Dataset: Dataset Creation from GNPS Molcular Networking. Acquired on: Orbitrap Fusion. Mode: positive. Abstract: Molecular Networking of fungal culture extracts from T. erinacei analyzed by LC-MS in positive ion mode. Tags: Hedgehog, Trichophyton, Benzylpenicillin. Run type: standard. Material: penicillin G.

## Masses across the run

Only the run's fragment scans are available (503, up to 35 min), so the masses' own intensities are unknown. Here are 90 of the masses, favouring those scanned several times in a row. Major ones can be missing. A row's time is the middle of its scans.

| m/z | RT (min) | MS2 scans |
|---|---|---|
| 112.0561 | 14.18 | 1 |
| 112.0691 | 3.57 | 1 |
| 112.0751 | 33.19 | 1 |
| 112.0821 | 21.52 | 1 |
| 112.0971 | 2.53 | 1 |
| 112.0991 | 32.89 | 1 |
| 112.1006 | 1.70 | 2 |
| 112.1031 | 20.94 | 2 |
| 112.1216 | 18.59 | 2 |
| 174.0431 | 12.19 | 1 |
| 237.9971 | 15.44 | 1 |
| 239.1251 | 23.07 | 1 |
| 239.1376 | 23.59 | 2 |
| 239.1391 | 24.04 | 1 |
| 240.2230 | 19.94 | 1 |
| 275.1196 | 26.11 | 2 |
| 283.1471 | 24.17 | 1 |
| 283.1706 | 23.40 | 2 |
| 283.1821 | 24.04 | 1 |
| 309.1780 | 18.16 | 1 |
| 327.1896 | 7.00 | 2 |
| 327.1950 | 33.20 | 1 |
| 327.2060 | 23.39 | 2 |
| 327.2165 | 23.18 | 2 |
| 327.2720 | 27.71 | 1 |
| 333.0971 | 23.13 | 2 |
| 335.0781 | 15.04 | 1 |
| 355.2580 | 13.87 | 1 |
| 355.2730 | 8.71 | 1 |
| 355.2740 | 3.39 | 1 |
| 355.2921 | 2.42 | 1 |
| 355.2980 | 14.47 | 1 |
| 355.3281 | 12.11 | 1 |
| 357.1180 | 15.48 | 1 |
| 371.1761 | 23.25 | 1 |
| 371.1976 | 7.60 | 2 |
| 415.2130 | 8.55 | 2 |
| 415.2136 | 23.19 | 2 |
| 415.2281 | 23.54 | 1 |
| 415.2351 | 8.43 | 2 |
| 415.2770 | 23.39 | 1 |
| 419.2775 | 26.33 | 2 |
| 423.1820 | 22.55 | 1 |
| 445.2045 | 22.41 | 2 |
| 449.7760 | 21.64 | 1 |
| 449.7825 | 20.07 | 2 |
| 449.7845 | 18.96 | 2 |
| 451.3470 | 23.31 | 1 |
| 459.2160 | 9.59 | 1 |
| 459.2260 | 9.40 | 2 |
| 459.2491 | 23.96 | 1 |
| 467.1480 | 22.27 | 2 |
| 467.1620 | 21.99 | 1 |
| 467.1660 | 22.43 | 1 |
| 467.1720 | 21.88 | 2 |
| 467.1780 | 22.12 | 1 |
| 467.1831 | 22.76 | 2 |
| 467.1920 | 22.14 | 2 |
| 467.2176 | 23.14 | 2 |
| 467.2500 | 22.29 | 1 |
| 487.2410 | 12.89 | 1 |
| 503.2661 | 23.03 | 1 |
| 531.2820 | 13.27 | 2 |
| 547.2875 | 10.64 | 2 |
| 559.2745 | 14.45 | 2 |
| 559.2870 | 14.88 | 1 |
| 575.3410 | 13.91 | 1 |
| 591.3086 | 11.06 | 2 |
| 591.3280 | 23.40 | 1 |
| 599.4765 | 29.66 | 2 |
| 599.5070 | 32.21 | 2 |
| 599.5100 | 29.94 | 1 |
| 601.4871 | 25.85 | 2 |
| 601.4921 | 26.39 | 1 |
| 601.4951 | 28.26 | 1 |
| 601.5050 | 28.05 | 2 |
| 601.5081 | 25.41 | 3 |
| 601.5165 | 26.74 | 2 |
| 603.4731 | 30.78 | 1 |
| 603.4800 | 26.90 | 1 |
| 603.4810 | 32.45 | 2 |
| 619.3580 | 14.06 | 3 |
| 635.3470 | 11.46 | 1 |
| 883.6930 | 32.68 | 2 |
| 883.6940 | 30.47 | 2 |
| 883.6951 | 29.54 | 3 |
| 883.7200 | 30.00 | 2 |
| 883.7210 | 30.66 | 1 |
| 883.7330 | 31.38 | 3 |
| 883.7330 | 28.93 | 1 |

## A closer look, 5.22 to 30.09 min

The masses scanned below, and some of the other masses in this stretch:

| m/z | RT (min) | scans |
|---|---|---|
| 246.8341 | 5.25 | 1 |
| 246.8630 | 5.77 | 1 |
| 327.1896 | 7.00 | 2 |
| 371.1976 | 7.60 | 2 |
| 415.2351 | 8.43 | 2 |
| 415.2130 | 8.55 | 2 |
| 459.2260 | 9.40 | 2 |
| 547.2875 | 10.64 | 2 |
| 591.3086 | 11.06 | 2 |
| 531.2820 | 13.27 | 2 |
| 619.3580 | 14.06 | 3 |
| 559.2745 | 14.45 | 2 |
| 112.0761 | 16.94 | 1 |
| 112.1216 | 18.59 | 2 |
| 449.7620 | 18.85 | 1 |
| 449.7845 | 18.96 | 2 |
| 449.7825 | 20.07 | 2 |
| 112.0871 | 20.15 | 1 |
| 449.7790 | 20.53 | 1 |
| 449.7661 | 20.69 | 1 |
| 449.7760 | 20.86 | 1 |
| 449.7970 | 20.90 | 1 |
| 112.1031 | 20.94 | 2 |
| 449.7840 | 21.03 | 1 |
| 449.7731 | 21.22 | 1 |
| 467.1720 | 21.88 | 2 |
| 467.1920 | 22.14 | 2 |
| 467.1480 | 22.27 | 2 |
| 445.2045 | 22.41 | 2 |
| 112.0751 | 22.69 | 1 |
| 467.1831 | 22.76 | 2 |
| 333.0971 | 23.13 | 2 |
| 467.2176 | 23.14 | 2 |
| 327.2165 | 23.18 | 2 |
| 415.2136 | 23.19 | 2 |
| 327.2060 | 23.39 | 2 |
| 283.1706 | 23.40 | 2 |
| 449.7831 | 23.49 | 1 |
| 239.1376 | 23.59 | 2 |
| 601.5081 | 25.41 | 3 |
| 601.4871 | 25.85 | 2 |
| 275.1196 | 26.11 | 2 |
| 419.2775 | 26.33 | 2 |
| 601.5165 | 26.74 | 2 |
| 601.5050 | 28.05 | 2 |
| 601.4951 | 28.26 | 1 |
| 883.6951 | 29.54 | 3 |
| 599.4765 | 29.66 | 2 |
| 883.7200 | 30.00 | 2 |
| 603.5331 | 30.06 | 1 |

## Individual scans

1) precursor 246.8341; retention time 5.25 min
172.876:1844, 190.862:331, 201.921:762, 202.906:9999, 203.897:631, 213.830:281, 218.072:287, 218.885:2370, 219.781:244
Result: Likely inorganic or metal-containing ion.

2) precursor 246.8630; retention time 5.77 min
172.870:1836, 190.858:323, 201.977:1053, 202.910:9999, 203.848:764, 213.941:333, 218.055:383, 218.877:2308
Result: Likely inorganic or metal-containing ion.

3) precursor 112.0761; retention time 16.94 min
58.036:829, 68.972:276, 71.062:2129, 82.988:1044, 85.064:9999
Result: Best ion formula, uncertain: C6H10NO+.
Fragment ions: 85.064: C5H9O+ (loss of HCN)

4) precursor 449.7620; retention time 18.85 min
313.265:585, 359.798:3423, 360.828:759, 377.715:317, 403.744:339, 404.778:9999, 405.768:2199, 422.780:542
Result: Likely inorganic or metal-containing ion.

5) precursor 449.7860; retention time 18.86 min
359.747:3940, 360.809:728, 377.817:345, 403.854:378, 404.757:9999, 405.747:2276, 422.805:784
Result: Likely inorganic or metal-containing ion.

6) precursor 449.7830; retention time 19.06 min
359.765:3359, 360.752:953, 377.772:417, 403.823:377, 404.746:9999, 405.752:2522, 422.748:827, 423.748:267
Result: Likely inorganic or metal-containing ion.

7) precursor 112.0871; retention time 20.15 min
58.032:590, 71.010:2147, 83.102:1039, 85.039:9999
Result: Best ion formula, uncertain: C5H10N3+. Much of the strong signal is not assigned to this ion.

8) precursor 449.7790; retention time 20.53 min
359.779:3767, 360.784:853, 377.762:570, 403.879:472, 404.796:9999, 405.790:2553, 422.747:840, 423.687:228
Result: Likely inorganic or metal-containing ion.

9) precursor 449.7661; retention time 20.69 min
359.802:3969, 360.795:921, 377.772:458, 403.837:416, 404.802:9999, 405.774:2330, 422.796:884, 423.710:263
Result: Likely inorganic or metal-containing ion.

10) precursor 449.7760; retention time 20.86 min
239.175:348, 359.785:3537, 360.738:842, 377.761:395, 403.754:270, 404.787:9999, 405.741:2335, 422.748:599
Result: Likely inorganic or metal-containing ion.

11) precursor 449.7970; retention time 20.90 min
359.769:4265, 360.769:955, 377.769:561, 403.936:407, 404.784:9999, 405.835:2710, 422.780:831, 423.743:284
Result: Likely inorganic or metal-containing ion.

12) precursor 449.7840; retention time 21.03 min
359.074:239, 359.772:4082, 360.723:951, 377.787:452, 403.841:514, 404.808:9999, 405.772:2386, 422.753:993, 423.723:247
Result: Likely inorganic or metal-containing ion.

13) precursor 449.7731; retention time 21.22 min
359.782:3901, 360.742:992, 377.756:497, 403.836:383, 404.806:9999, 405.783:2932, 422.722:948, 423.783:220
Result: Likely inorganic or metal-containing ion.

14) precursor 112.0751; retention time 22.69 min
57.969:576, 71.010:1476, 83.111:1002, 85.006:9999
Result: Best ion formula, uncertain: C6H10NO+. Much of the strong signal is not assigned to this ion.

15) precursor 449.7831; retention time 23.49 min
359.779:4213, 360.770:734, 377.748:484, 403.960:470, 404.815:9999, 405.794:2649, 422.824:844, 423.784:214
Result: Likely inorganic or metal-containing ion.

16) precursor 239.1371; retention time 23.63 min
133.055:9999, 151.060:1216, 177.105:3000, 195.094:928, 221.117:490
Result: Best ion formula, uncertain: C12H19N2O3+. This scan alone may not settle the call. Much of the strong signal is not assigned to this ion.

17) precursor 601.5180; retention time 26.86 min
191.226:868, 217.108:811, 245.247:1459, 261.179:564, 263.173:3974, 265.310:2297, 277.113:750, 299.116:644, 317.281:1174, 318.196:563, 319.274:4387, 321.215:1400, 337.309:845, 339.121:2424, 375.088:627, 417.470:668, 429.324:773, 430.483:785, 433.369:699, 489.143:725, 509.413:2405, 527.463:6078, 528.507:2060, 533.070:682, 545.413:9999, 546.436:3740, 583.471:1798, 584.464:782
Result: Best ion formula, uncertain: C39H69O4+. Much of the strong signal is not assigned to this ion.

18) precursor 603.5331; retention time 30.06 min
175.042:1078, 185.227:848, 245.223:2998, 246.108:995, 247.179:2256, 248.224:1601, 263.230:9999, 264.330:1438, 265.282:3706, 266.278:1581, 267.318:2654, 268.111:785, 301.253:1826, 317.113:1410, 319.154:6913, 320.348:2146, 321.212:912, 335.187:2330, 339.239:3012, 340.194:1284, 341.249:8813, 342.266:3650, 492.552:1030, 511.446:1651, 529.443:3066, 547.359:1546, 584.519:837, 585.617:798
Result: Best ion formula, uncertain: C39H71O4+. Much of the strong signal is not assigned to this ion.

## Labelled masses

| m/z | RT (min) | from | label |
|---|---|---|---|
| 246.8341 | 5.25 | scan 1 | probably an inorganic or metal-containing ion |
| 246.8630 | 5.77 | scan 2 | probably an inorganic or metal-containing ion |
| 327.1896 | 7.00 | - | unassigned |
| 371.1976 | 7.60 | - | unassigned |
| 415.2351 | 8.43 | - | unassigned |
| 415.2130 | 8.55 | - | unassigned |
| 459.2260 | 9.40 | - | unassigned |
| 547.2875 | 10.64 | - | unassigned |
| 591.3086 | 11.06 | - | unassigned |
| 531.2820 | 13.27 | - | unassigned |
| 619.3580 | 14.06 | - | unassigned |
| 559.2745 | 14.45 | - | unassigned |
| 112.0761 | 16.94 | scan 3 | tentatively C6H10NO+ |
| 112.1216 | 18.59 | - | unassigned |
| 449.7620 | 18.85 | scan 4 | probably an inorganic or metal-containing ion |
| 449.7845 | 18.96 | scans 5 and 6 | probably an inorganic or metal-containing ion |
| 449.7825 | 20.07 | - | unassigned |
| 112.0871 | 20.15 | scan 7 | tentatively C5H10N3+ (the spectrum may be mixed) |
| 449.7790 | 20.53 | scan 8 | probably an inorganic or metal-containing ion |
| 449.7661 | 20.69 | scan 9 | probably an inorganic or metal-containing ion |
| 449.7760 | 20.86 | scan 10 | probably an inorganic or metal-containing ion |
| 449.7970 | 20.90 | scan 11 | probably an inorganic or metal-containing ion |
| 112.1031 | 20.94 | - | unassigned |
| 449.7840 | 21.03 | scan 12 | probably an inorganic or metal-containing ion |
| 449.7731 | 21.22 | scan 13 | probably an inorganic or metal-containing ion |
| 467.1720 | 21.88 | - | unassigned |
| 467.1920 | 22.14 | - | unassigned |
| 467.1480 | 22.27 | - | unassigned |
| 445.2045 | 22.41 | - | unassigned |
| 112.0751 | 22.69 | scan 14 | tentatively C6H10NO+ (the spectrum may be mixed) |
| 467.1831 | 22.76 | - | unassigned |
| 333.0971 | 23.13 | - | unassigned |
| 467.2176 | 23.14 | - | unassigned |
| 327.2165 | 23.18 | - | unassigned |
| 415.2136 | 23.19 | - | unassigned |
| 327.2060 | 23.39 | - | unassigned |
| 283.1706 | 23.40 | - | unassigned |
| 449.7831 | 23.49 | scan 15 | probably an inorganic or metal-containing ion |
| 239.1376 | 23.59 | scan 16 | tentatively C12H19N2O3+ (the spectrum may be mixed) |
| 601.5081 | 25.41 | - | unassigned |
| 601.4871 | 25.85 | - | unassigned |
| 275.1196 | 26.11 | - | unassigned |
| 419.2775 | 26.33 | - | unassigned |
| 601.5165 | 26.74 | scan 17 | tentatively C39H69O4+ (the spectrum may be mixed) |
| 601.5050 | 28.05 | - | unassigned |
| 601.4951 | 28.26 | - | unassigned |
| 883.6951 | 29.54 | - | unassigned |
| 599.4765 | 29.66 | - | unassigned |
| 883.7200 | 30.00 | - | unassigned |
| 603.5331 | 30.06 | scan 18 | tentatively C39H71O4+ (the spectrum may be mixed) |